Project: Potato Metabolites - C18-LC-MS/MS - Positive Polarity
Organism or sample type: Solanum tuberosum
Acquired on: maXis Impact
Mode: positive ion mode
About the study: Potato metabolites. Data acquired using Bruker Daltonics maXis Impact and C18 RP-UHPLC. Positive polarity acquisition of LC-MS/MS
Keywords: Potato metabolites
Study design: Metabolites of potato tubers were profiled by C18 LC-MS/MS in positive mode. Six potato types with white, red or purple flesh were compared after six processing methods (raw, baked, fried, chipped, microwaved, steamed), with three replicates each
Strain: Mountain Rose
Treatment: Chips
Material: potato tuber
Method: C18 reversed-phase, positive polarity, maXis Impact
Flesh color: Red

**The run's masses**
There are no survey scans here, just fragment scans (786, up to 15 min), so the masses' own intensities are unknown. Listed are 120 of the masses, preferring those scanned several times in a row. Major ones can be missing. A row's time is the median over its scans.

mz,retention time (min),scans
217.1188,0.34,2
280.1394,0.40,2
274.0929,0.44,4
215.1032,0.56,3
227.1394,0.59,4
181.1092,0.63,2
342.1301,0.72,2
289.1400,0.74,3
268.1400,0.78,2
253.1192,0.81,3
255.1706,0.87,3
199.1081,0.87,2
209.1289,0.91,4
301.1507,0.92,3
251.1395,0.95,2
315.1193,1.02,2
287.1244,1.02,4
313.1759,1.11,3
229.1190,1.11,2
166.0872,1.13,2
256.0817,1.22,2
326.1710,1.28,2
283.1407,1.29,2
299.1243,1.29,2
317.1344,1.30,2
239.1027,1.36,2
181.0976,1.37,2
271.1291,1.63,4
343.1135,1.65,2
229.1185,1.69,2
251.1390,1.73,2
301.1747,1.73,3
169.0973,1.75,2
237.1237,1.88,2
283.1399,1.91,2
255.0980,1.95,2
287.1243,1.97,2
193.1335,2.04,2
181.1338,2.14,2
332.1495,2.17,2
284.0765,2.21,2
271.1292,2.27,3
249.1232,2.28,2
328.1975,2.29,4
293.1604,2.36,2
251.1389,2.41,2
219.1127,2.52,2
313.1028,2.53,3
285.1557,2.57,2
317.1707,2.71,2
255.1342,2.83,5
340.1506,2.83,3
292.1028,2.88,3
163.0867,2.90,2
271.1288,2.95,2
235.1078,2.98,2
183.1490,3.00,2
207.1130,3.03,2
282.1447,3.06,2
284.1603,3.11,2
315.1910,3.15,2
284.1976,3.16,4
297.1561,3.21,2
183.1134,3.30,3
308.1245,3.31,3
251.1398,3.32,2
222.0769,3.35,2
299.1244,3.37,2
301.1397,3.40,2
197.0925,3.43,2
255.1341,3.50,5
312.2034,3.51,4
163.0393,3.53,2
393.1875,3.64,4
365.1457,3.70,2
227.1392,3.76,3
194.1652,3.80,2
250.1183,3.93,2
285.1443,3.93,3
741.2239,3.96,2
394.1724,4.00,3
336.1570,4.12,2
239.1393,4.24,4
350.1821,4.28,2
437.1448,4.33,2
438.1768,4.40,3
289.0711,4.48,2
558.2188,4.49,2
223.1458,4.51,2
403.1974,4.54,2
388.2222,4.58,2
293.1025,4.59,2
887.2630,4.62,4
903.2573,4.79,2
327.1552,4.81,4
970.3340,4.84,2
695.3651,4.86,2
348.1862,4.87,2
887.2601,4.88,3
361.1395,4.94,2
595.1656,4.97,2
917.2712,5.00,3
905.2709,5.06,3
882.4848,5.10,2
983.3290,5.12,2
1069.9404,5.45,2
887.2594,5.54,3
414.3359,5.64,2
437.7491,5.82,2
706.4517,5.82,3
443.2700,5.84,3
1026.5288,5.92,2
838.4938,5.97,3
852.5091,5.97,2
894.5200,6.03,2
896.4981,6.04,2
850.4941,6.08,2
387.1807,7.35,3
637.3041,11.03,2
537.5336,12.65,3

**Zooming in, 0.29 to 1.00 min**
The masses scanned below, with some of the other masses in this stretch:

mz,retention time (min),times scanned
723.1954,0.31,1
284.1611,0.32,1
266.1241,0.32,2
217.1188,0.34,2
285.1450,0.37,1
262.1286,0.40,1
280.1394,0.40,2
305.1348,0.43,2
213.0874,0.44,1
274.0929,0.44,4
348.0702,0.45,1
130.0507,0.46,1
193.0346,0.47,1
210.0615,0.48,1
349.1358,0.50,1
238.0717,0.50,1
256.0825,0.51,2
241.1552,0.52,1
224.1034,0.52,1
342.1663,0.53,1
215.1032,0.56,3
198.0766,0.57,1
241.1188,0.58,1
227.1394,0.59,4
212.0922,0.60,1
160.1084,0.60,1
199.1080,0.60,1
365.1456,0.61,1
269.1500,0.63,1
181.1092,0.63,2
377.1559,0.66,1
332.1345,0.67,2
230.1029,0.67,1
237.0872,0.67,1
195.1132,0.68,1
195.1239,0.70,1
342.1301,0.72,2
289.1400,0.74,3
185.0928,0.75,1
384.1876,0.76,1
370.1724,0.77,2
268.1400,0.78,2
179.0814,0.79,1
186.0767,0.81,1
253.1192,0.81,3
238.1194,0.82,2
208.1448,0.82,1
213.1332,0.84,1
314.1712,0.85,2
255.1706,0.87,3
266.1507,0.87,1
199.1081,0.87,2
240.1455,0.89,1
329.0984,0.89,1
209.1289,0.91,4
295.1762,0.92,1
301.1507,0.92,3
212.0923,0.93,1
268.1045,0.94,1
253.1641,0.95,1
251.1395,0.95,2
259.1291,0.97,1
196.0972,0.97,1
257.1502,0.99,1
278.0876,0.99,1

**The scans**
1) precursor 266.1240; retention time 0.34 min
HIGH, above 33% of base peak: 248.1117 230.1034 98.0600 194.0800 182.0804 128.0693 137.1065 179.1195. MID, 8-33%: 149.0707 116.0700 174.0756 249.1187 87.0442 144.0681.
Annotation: Best ion formula, uncertain: C10H20NO7+. (p = 0.82).
Assigned peaks: 87.0442 = C4H7O2+; 98.0600 = C5H8NO+; 116.0700 = C5H10NO2+; 128.0693 = C6H10NO2+; 174.0756 = C7H12NO4+ loss of C3H8O3; 182.0804 = C9H12NO3+; 194.0800 = C10H12NO3+; 230.1034 = C10H16NO5+ loss of 2 H2O; 248.1117 = C10H18NO6+ loss of H2O

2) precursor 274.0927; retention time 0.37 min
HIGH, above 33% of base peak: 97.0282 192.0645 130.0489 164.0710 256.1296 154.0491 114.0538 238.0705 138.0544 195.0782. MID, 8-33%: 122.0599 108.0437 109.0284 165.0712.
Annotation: Best ion formula, uncertain: C11H16NO7+. This scan alone may not settle the call. (p = 0.78).
Assigned peaks: 97.0282 = C5H5O2+; 108.0437 = C6H6NO+; 109.0284 = C6H5O2+; 114.0538 = C5H8NO2+; 122.0599 = C7H8NO+; 130.0489 = C5H8NO3+; 138.0544 = C7H8NO2+; 154.0491 = C7H8NO3+; 164.0710 = C9H10NO2+; 192.0645 = C10H10NO3+; 238.0705 = C11H12NO5+ loss of 2 H2O

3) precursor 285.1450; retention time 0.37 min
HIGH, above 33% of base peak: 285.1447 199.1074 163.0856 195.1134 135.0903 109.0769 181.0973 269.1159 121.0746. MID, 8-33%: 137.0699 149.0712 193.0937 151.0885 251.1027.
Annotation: Best ion formula, uncertain: C13H21N2O5+. (p = 0.54).
Assigned peaks: 109.0769 = C6H9N2+; 137.0699 = C7H9N2O+; 149.0712 = C8H9N2O+; 163.0856 = C9H11N2O+; 181.0973 = C9H13N2O2+; 195.1134 = C10H15N2O2+ loss of C3H6O3; 199.1074 = C9H15N2O3+ loss of C4H6O2; 251.1027 = C12H15N2O4+; 285.1447 = C13H21N2O5+ precursor

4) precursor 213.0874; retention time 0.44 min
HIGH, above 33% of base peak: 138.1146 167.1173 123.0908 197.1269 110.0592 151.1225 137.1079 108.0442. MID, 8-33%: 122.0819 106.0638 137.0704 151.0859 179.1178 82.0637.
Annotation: Low-mass fragments fit 137.1079 C8H13N2+. Formula: undetermined. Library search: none.

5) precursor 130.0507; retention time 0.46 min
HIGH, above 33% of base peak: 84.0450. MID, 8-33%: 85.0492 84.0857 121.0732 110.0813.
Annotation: C5H8NO3+; most likely C5H7NO3 as [M+H]+. No structure assigned. (p = 0.74).
Assigned peaks: 84.0450 = C4H6NO+ loss of CH2O2
Chance of each structure: Pyroglutamic acid, O=C1CCC(C(=O)O)N1 as [M+H]+ 17%; 4-hydroxy-2,3-dihydro-1H-pyrrole-2-carboxylic acid, O=C(O)C1CC(O)=CN1 as [M+H]+ 7%; glutamic acid, NC(CCC(=O)O)C(=O)O as [M+H-H2O]+ 6%; 3,4-dihydro-2H-1,4-oxazine-3-carboxylic acid, O=C(O)C1COC=CN1 as [M+H]+ 5%; not listed 65%

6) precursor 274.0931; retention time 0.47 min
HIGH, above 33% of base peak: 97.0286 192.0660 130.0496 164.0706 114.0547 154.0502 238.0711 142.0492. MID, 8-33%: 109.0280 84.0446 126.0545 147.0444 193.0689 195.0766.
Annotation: C11H16NO7+; most likely C11H15NO7 as [M+H]+. No structure assigned. (p = 0.75).
Assigned peaks: 84.0446 = C4H6NO+; 97.0286 = C5H5O2+; 109.0280 = C6H5O2+; 114.0547 = C5H8NO2+; 126.0545 = C6H8NO2+; 130.0496 = C5H8NO3+; 142.0492 = C6H8NO3+; 147.0444 = C9H7O2+; 154.0502 = C7H8NO3+; 164.0706 = C9H10NO2+; 192.0660 = C10H10NO3+; 238.0711 = C11H12NO5+ loss of 2 H2O
Chance of each structure for C11H17NO8 [M+H-H2O]+: O=C(O)C1CCC(=O)N1CC1(O)OCC(O)C(O)C1O 8%; N-Fructosyl pyroglutamate, O=C(O)C1CCC(=O)N1CC1(O)OC(CO)C(O)C1O 7%; not listed 85%

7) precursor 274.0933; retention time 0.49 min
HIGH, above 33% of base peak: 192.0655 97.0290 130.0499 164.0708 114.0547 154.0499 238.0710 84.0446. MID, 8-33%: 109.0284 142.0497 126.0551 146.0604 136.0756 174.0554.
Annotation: C11H16NO7+; most likely C11H15NO7 as [M+H]+. No structure assigned. (p = 0.75). Class: Carboxylic acids and derivatives.
Assigned peaks: 84.0446 = C4H6NO+; 97.0290 = C5H5O2+; 109.0284 = C6H5O2+; 114.0547 = C5H8NO2+; 126.0551 = C6H8NO2+; 130.0499 = C5H8NO3+; 136.0756 = C8H10NO+; 142.0497 = C6H8NO3+; 146.0604 = C9H8NO+; 154.0499 = C7H8NO3+; 164.0708 = C9H10NO2+; 174.0554 = C10H8NO2+; 192.0655 = C10H10NO3+; 238.0710 = C11H12NO5+ loss of 2 H2O
Chance of each structure for C11H17NO8 [M+H-H2O]+: O=C(O)C1CCC(=O)N1CC1(O)OCC(O)C(O)C1O 8%; N-Fructosyl pyroglutamate, O=C(O)C1CCC(=O)N1CC1(O)OC(CO)C(O)C1O 7%; not listed 85%

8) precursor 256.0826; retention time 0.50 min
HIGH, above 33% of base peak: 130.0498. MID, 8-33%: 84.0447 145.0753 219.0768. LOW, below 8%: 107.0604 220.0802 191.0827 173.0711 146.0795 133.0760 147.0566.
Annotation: [M+H]+ of C11H13NO6; best candidate, uncertain: ribosylnicotinic acid, O=C([O-])c1ccc[n+](C2OC(CO)C(O)C2O)c1. This scan alone may not settle the call. (p = 0.58).
Assigned peaks: 84.0447 = C4H6NO+; 130.0498 = C5H8NO3+
Chance of each structure for C11H13NO6 [M+H]+: ribosylnicotinic acid, O=C([O-])c1ccc[n+](C2OC(CO)C(O)C2O)c1 58%; not listed 42%

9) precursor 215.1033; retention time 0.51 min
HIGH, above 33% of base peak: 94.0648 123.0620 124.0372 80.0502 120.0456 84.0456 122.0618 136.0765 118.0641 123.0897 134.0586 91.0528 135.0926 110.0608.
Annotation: Ion formula C9H15N2O4+; adduct and structure open. This scan alone may not settle the call.

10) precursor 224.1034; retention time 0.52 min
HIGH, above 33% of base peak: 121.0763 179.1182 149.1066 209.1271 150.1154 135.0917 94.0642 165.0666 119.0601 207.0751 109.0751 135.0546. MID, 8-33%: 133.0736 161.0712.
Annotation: C10H14N3O3+; most likely C10H13N3O3 as [M+H]+. No structure assigned. (p = 0.84).
Assigned peaks: 94.0642 = C6H8N+; 109.0751 = C6H9N2+; 119.0601 = C7H7N2+; 121.0763 = C7H9N2+; 135.0546 = C7H7N2O+ loss of C3H7NO2; 149.1066 = C9H13N2+ loss of CHNO3; 150.1154 = C9H14N2+•; 161.0712 = C9H9N2O+ loss of CH5NO2; 165.0666 = C8H9N2O2+ loss of C2H5NO; 207.0751 = C10H11N2O3+ loss of NH3

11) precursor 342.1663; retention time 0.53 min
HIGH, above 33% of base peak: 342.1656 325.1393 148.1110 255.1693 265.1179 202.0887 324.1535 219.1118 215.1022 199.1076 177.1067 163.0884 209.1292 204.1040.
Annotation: Best ion formula, uncertain: C15H24N3O6+. (p = 0.59).
Assigned peaks: 148.1110 = C10H14N+; 199.1076 = C9H15N2O3+; 209.1292 = C11H17N2O2+; 215.1022 = C9H15N2O4+; 219.1118 = C12H15N2O2+; 255.1693 = C13H23N2O3+ loss of C2HNO3; 265.1179 = C13H17N2O4+ loss of C2H7NO2; 324.1535 = C15H22N3O5+ loss of H2O; 325.1393 = C15H21N2O6+ loss of NH3; 342.1656 = C15H24N3O6+ precursor

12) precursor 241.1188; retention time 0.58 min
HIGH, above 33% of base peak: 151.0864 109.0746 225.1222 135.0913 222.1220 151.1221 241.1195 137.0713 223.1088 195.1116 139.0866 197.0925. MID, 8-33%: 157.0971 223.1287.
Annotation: C11H17N2O4+; most likely C11H16N2O4 as [M+H]+. No structure assigned. (p = 0.77).
Assigned peaks: 137.0713 = C7H9N2O+; 139.0866 = C7H11N2O+; 151.0864 = C8H11N2O+ loss of C3H6O3; 151.1221 = C9H15N2+ loss of C2H2O4; 157.0971 = C7H13N2O2+ loss of C4H4O2; 195.1116 = C10H15N2O2+ loss of CH2O2; 197.0925 = C9H13N2O3+ loss of C2H4O; 223.1088 = C11H15N2O3+ loss of H2O; 241.1195 = C11H17N2O4+ precursor

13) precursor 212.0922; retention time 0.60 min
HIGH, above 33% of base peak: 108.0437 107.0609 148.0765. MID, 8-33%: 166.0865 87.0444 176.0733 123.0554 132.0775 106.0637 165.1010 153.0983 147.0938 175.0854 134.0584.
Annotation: Best ion formula, uncertain: C10H14NO4+. This scan alone may not settle the call. (p = 0.82).
Assigned peaks: 87.0444 = C4H7O2+; 108.0437 = C6H6NO+; 148.0765 = C9H10NO+ loss of CH2O2 + H2O; 166.0865 = C9H12NO2+ loss of CH2O2

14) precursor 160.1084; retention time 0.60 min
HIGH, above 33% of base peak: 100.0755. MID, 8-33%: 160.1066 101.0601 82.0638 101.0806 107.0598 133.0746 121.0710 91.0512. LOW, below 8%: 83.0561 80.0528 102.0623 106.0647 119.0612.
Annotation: Best ion formula, uncertain: C6H14N3O2+. (p = 0.64).
Assigned peaks: 82.0638 = C5H8N+ loss of CH6N2O2; 91.0512 = C2H7N2O2+ loss of C4H7N; 100.0755 = C5H10NO+ loss of CH4N2O; 101.0601 = C5H9O2+ loss of CH5N3; 107.0598 = C6H7N2+ loss of 2 H2O + NH3; 160.1066 = C6H14N3O2+ precursor
Chance of each structure for C6H13N3O2 [M+H]+: delta-guanidinovaleric acid, N=C(N)NCCCCC(=O)O 16%; not listed 84%

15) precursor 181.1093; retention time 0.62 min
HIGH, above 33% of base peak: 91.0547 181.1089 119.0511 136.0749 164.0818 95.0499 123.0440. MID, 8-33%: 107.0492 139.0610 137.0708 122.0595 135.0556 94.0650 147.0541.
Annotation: Best ion formula, uncertain: C8H13N4O+. (p = 0.89).
Assigned peaks: 94.0650 = C6H8N+ loss of C2H5N3O; 95.0499 = C6H7O+ loss of C2H6N4; 122.0595 = C7H8NO+ loss of CH5N3; 135.0556 = C7H7N2O+ loss of CH6N2; 137.0708 = C7H9N2O+ loss of CH4N2; 139.0610 = C5H7N4O+ loss of C3H6; 164.0818 = C8H10N3O+ loss of NH3; 181.1089 = C8H13N4O+ precursor

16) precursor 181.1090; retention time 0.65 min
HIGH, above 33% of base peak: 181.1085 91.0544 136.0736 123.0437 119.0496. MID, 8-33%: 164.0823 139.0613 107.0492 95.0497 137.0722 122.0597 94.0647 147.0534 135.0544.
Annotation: Best ion formula, uncertain: C8H13N4O+. (p = 0.89).
Assigned peaks: 94.0647 = C6H8N+ loss of C2H5N3O; 95.0497 = C6H7O+ loss of C2H6N4; 122.0597 = C7H8NO+ loss of CH5N3; 123.0437 = C5H5N3O+•; 135.0544 = C7H7N2O+ loss of CH6N2; 136.0736 = C6H8N4+•; 139.0613 = C5H7N4O+ loss of C3H6; 164.0823 = C8H10N3O+ loss of NH3; 181.1085 = C8H13N4O+ precursor

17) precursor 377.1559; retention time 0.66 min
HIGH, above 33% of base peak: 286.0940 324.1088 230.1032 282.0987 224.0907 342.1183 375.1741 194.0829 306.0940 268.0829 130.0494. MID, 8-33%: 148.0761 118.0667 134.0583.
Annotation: C15H25N2O9+; most likely C15H24N2O9 as [M+H]+. No structure assigned. This scan alone may not settle the call. (p = 0.78).
Assigned peaks: 130.0494 = C5H8NO3+; 148.0761 = C9H10NO+; 194.0829 = C13H10N2+•; 224.0907 = C11H14NO4+; 230.1032 = C10H16NO5+; 268.0829 = C12H14NO6+; 282.0987 = C13H16NO6+; 306.0940 = C12H18O9+•; 324.1088 = C15H18NO7+ loss of 2 H2O + NH3; 342.1183 = C15H20NO8+ loss of H2O + NH3

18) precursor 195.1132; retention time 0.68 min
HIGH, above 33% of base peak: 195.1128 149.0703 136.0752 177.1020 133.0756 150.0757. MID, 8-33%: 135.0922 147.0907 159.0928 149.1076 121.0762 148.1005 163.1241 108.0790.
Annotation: Ion formula C10H15N2O2+; adduct and structure open. (p = 0.96).
Assigned peaks: 121.0762 = C7H9N2+ loss of C3H6O2; 133.0756 = C8H9N2+ loss of C2H6O2; 136.0752 = C8H10NO+ loss of C2H5NO; 148.1005 = C9H12N2+•; 149.0703 = C8H9N2O+ loss of C2H6O; 149.1076 = C9H13N2+ loss of CH2O2; 159.0928 = C10H11N2+ loss of 2 H2O; 177.1020 = C10H13N2O+ loss of H2O; 195.1128 = C10H15N2O2+ precursor

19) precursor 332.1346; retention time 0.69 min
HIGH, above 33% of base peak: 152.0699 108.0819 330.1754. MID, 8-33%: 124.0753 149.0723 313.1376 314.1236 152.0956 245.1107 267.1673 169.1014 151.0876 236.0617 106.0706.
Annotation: Best ion formula, uncertain: C14H22NO8+. This scan alone may not settle the call.

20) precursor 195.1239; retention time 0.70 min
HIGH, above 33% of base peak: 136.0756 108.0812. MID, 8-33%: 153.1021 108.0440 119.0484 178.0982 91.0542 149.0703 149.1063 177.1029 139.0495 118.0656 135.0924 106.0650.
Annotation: The ion is best explained as C9H15N4O+.
Assigned peaks: 91.0542 = C7H7+; 106.0650 = C7H8N+ loss of C2H7N3O; 108.0440 = C6H6NO+ loss of C3H9N3; 108.0812 = C7H10N+ loss of C2H5N3O; 118.0656 = C8H8N+ loss of CH7N3O; 136.0756 = C8H10NO+ loss of CH5N3; 149.0703 = C8H9N2O+ loss of CH6N2; 153.1021 = C8H13N2O+ loss of CH2N2; 178.0982 = C9H12N3O+ loss of NH3

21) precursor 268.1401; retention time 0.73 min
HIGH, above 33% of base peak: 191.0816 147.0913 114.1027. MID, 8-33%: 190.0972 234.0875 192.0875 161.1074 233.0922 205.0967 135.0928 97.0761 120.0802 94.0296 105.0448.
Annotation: Best ion formula, uncertain: C11H18N5O3+. This scan alone may not settle the call. (p = 0.74).
Assigned peaks: 94.0296 = C5H4NO+; 97.0761 = C5H9N2+; 105.0448 = C6H5N2+; 114.1027 = C5H12N3+; 120.0802 = C8H10N+; 161.1074 = C10H13N2+; 190.0972 = C10H12N3O+ loss of CH6N2O2; 191.0816 = C10H11N2O2+ loss of CH7N3O

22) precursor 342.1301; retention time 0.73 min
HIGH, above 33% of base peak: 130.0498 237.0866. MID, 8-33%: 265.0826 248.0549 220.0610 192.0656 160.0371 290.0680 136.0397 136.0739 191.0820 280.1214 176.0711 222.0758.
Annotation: C14H20N3O7+; most likely C14H16N2O7 as [M+NH4]+. No structure assigned. (p = 0.86).
Assigned peaks: 130.0498 = C5H8NO3+; 136.0397 = C7H6NO2+; 176.0711 = C10H10NO2+; 191.0820 = C10H11N2O2+; 192.0656 = C10H10NO3+; 220.0610 = C11H10NO4+; 222.0758 = C11H12NO4+; 237.0866 = C11H13N2O4+; 248.0549 = C12H10NO5+; 265.0826 = C12H13N2O5+ loss of C2H7NO2

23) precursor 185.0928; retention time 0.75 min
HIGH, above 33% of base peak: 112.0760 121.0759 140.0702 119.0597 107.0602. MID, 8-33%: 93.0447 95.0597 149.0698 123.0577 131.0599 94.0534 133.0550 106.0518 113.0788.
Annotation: C8H13N2O3+; most likely C8H12N2O3 as [M+H]+. No structure assigned. (p = 0.95). Class: Diazines.
Assigned peaks: 93.0447 = C5H5N2+ loss of C3H8O3; 94.0534 = C5H6N2+•; 95.0597 = C5H7N2+ loss of C3H6O3; 106.0518 = C6H6N2+•; 107.0602 = C6H7N2+ loss of C2H6O3; 112.0760 = C6H10NO+ loss of C2H3NO2; 119.0597 = C7H7N2+; 121.0759 = C7H9N2+ loss of CH2O2 + H2O; 131.0599 = C8H7N2+ loss of 3 H2O; 140.0702 = C7H10NO2+ loss of CH3NO; 149.0698 = C8H9N2O+ loss of 2 H2O
Chance of each structure for C8H12N2O3 [M+H]+: 4-pyrazin-2-ylbutane-1,2,3-triol, OCC(O)C(O)Cc1cnccn1 49%; 3-[3-(hydroxymethyl)pyrazin-2-yl]propane-1,2-diol, OCc1nccnc1CC(O)CO 4%; not listed 47%

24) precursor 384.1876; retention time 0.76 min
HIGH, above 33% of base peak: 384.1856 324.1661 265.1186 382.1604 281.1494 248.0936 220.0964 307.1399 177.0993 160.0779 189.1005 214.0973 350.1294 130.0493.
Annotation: C16H26N5O6+; most likely C16H25N5O6 as [M+H]+. No structure assigned. This scan alone may not settle the call. (p = 0.80).
Assigned peaks: 130.0493 = C5H8NO3+; 220.0964 = C12H14NO3+; 265.1186 = C13H17N2O4+; 281.1494 = C14H21N2O4+; 307.1399 = C14H19N4O4+ loss of C2H7NO2; 324.1661 = C14H22N5O4+ loss of C2H4O2; 384.1856 = C16H26N5O6+ precursor

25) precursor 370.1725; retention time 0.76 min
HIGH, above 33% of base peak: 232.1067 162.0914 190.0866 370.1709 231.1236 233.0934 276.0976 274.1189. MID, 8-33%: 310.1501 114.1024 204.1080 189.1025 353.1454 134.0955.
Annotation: Losses from the precursor: NH3 to 353.1454, C2H4O2 to 310.1501. Formula: undetermined. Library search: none.

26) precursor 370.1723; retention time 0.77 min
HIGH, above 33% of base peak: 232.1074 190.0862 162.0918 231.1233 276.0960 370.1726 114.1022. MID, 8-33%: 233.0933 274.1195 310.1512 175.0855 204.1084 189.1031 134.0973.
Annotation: Losses from the precursor: C2H4O2 to 310.1512. Low-mass fragments fit 134.0973 C9H12N+. Formula: undetermined. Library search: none.

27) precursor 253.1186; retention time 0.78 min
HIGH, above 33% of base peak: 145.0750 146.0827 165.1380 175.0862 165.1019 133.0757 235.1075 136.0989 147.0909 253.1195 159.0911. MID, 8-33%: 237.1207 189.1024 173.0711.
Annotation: Best ion formula, uncertain: C12H17N2O4+. (p = 0.90).
Assigned peaks: 133.0757 = C8H9N2+; 136.0989 = C8H12N2+•; 145.0750 = C9H9N2+; 146.0827 = C9H10N2+•; 159.0911 = C10H11N2+ loss of C2H6O4; 165.1019 = C9H13N2O+ loss of C3H4O3; 165.1380 = C10H17N2+ loss of C2O4; 173.0711 = C10H9N2O+; 175.0862 = C10H11N2O+ loss of C2H6O3; 189.1024 = C11H13N2O+ loss of CH2O2 + H2O; 235.1075 = C12H15N2O3+ loss of H2O; 253.1195 = C12H17N2O4+ precursor

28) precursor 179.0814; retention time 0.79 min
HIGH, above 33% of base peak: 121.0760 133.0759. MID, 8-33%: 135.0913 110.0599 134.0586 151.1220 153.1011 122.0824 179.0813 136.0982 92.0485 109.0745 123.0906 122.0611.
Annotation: Ion formula C9H11N2O2+; adduct and structure open. (p = 0.99).
Assigned peaks: 92.0485 = C6H6N+ loss of C3H5NO2; 110.0599 = C6H8NO+ loss of C3H3NO; 121.0760 = C7H9N2+ loss of C2H2O2; 122.0611 = C7H8NO+ loss of C2H3NO; 123.0906 = C7H11N2+ loss of C2O2; 133.0759 = C8H9N2+ loss of CH2O2; 179.0813 = C9H11N2O2+ precursor

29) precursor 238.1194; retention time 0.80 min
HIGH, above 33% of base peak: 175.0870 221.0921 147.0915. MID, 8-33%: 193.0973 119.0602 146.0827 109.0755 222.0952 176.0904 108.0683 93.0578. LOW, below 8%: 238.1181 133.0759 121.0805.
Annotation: Best ion formula, uncertain: C11H16N3O3+. This ion alone may not settle the call. (p = 0.55).
Assigned peaks: 109.0755 = C6H9N2+; 119.0602 = C7H7N2+; 133.0759 = C8H9N2+; 146.0827 = C9H10N2+•; 175.0870 = C10H11N2O+ loss of CH5NO2; 193.0973 = C10H13N2O2+ loss of CH3NO; 221.0921 = C11H13N2O3+ loss of NH3; 238.1181 = C11H16N3O3+ precursor

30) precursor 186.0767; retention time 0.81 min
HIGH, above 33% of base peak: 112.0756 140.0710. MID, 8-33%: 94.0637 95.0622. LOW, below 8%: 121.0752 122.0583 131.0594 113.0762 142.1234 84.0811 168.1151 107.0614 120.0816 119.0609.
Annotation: C8H12NO4+; most likely C8H11NO4 as [M+H]+. No structure assigned. (p = 0.79).
Assigned peaks: 84.0811 = C5H10N+; 112.0756 = C6H10NO+ loss of C2H2O3; 140.0710 = C7H10NO2+ loss of CH2O2

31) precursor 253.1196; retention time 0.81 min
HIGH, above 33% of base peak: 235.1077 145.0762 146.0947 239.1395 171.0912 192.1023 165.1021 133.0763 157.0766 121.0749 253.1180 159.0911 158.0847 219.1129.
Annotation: C12H17N2O4+; most likely C12H16N2O4 as [M+H]+. No structure assigned. This scan alone may not settle the call. (p = 0.79).
Assigned peaks: 121.0749 = C7H9N2+; 133.0763 = C8H9N2+; 145.0762 = C9H9N2+; 157.0766 = C10H9N2+; 158.0847 = C10H10N2+•; 159.0911 = C10H11N2+ loss of C2H6O4; 165.1021 = C9H13N2O+ loss of C3H4O3; 171.0912 = C11H11N2+; 192.1023 = C11H14NO2+ loss of CH3NO2; 235.1077 = C12H15N2O3+ loss of H2O; 253.1180 = C12H17N2O4+ precursor
Chance of each structure for C12H16N2O4 [M+H]+: 1-(6-methyl-1H-benzimidazol-2-yl)butane-1,2,3,4-tetrol, Cc1ccc2nc(C(O)C(O)C(O)CO)[nH]c2c1 24%; 3-ethyl-2,5-pyrazinedipropanoic acid, CCc1nc(CCC(=O)O)cnc1CCC(=O)O 7%; Palythazine, OCC1Cc2nc3c(nc2CO1)CC(CO)OC3 3%; not listed 66%

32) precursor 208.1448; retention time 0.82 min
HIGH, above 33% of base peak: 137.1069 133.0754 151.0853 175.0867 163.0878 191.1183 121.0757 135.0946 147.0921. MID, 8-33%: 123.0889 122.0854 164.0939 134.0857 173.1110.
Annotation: C11H18N3O+; most likely C11H17N3O as [M+H]+. No structure assigned.

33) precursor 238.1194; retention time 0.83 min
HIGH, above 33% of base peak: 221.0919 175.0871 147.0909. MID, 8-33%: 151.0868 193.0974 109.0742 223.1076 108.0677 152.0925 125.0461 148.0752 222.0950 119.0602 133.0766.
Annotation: Best ion formula, uncertain: C11H16N3O3+. This ion alone may not settle the call. (p = 0.55).
Assigned peaks: 108.0677 = C6H8N2+•; 119.0602 = C7H7N2+; 125.0461 = C6H7NO2+•; 133.0766 = C8H9N2+; 148.0752 = C9H10NO+ loss of C2H6N2O2; 151.0868 = C8H11N2O+ loss of C3H5NO2; 175.0871 = C10H11N2O+ loss of CH5NO2; 193.0974 = C10H13N2O2+ loss of CH3NO; 221.0919 = C11H13N2O3+ loss of NH3

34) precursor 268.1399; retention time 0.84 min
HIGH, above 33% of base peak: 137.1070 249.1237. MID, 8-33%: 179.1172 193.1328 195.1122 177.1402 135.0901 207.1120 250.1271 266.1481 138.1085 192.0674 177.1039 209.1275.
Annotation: Best ion formula, uncertain: C11H18N5O3+. (p = 0.54).
Assigned peaks: 137.1070 = C8H13N2+; 179.1172 = C10H15N2O+ loss of CH3N3O2; 195.1122 = C10H15N2O2+ loss of CH3N3O; 249.1237 = C11H15N5O2+•

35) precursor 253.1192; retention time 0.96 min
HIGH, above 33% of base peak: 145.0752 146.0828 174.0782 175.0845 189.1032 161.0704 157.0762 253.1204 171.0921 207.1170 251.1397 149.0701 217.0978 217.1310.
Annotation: C12H17N2O4+; most likely C12H16N2O4 as [M+H]+. No structure assigned. This scan alone may not settle the call. (p = 0.75).
Assigned peaks: 145.0752 = C9H9N2+; 146.0828 = C9H10N2+•; 149.0701 = C8H9N2O+; 157.0762 = C10H9N2+; 161.0704 = C9H9N2O+ loss of C3H8O3; 171.0921 = C11H11N2+; 174.0782 = C10H10N2O+•; 189.1032 = C11H13N2O+ loss of CH2O2 + H2O; 217.0978 = C12H13N2O2+ loss of 2 H2O; 253.1204 = C12H17N2O4+ precursor
Chance of each structure for C12H16N2O4 [M+H]+: 1-(6-methyl-1H-benzimidazol-2-yl)butane-1,2,3,4-tetrol, Cc1ccc2nc(C(O)C(O)C(O)CO)[nH]c2c1 21%; 3-ethyl-2,5-pyrazinedipropanoic acid, CCc1nc(CCC(=O)O)cnc1CCC(=O)O 6%; Palythazine, OCC1Cc2nc3c(nc2CO1)CC(CO)OC3 3%; not listed 70%

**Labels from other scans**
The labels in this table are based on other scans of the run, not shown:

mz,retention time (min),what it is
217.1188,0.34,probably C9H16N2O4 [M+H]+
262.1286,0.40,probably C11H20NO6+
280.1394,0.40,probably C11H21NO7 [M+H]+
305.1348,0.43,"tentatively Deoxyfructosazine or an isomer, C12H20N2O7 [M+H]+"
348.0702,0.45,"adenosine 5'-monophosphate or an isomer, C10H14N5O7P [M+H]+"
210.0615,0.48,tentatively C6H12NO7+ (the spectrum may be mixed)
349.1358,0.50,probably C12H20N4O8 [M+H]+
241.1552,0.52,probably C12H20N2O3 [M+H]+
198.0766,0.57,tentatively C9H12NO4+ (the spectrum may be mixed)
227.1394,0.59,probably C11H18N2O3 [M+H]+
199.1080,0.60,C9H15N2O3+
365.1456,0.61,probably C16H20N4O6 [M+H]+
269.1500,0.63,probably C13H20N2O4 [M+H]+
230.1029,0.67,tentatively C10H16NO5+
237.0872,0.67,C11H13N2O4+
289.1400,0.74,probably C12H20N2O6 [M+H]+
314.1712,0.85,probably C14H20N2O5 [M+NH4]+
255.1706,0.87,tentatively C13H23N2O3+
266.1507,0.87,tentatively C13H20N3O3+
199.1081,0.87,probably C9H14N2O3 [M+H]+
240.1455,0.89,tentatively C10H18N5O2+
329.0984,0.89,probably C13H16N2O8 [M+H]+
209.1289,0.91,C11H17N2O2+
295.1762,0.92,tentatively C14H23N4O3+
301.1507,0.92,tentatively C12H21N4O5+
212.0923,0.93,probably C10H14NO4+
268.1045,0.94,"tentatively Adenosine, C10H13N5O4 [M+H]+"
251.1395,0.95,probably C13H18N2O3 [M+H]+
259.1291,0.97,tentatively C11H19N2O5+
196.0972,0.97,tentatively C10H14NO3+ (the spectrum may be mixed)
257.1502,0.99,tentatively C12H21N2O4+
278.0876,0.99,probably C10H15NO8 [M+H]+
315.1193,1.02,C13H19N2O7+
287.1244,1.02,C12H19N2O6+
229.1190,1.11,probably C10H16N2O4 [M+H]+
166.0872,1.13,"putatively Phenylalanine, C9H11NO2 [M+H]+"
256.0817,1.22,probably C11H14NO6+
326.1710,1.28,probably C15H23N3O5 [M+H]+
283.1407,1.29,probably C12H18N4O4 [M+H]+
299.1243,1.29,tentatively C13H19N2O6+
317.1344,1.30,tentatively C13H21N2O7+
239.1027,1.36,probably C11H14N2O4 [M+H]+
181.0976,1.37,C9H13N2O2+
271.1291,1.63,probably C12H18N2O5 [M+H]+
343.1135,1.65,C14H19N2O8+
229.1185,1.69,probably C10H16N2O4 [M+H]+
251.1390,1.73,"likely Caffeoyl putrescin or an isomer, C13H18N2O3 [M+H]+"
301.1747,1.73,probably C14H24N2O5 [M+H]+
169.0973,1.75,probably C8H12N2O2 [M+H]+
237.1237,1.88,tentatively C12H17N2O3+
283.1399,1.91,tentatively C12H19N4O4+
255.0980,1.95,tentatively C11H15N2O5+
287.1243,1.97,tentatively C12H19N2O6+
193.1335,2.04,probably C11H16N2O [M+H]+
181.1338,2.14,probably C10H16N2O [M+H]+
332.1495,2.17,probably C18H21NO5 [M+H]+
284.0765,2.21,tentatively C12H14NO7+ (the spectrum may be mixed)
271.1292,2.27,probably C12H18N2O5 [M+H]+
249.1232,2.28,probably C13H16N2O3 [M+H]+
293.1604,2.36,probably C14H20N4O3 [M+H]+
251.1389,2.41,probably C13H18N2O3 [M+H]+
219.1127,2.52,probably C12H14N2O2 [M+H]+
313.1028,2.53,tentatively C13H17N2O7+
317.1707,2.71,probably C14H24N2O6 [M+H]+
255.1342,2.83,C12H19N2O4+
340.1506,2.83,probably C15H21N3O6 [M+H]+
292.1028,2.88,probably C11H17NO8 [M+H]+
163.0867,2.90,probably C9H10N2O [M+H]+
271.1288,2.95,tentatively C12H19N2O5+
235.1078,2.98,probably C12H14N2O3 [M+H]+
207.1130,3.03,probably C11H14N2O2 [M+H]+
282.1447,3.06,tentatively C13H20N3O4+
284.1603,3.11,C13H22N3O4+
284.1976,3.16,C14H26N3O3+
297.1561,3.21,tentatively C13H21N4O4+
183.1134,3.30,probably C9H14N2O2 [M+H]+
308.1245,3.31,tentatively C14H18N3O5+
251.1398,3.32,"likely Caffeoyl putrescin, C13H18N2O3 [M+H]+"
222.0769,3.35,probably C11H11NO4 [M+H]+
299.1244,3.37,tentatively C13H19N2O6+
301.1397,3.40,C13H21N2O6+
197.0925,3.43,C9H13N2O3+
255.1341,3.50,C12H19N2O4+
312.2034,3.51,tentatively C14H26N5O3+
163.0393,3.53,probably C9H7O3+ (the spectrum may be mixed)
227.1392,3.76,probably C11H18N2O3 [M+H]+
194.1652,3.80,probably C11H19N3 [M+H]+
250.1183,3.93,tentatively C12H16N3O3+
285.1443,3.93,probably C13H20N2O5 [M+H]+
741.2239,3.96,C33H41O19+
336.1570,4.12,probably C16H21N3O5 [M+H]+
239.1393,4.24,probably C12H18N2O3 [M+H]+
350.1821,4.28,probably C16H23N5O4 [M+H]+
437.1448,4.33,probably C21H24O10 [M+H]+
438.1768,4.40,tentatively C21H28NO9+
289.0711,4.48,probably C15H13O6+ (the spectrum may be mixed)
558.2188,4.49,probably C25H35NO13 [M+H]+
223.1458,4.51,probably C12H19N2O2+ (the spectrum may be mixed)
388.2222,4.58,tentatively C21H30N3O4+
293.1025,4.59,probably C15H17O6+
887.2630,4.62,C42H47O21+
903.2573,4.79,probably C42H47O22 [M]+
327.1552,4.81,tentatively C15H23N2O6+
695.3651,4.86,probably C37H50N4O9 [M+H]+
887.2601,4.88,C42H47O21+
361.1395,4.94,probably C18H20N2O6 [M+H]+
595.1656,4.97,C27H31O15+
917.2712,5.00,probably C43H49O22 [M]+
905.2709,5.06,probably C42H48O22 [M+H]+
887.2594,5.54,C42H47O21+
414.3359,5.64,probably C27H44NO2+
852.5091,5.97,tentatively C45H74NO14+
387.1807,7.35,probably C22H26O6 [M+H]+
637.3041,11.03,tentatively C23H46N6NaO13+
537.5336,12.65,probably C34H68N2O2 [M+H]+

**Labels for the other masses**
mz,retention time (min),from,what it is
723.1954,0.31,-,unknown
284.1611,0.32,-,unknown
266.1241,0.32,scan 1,tentatively C10H20NO7+
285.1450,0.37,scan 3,tentatively C13H21N2O5+
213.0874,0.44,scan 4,unknown
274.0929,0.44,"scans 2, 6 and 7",probably C11H15NO7 [M+H]+
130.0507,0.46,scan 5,probably C5H7NO3 [M+H]+
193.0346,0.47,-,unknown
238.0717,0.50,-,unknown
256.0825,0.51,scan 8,"tentatively ribosylnicotinic acid, C11H13NO6 [M+H]+"
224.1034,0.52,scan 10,probably C10H13N3O3 [M+H]+
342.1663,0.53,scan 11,tentatively C15H24N3O6+
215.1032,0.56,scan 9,probably C9H15N2O4+
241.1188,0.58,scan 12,probably C11H16N2O4 [M+H]+
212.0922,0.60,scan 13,tentatively C10H14NO4+
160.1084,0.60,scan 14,tentatively C6H14N3O2+
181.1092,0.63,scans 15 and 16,tentatively C8H13N4O+
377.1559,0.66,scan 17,probably C15H24N2O9 [M+H]+
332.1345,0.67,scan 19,tentatively C14H22NO8+
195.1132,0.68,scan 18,C10H15N2O2+
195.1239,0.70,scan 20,C9H15N4O+
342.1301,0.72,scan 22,probably C14H16N2O7 [M+NH4]+
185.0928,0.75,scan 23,probably C8H12N2O3 [M+H]+
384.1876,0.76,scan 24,probably C16H25N5O6 [M+H]+
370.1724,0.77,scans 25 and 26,unknown
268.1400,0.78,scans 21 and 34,tentatively C11H18N5O3+
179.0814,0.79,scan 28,C9H11N2O2+
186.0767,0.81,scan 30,probably C8H11NO4 [M+H]+
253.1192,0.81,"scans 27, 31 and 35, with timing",probably [M+H-2H2O]+ of the molecule that gives 289.1400 (C12H20N2O6)
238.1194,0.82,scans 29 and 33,tentatively C11H16N3O3+
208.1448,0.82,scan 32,probably C11H17N3O [M+H]+
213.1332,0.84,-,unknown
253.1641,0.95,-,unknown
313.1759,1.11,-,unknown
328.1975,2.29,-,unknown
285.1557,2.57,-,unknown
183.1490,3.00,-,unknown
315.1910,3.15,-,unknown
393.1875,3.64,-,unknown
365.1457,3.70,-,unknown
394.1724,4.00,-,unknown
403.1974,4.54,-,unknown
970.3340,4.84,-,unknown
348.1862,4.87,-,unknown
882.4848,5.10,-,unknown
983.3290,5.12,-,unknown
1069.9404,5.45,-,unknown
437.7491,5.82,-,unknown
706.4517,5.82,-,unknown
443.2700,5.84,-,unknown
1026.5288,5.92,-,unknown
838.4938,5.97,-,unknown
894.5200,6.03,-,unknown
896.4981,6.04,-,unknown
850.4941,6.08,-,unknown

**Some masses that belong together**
- At 0.74 min, 2 masses probably come from one molecule, C12H20N2O6: 289.1400 [M+H]+ and 253.1192 [M+H-2H2O]+.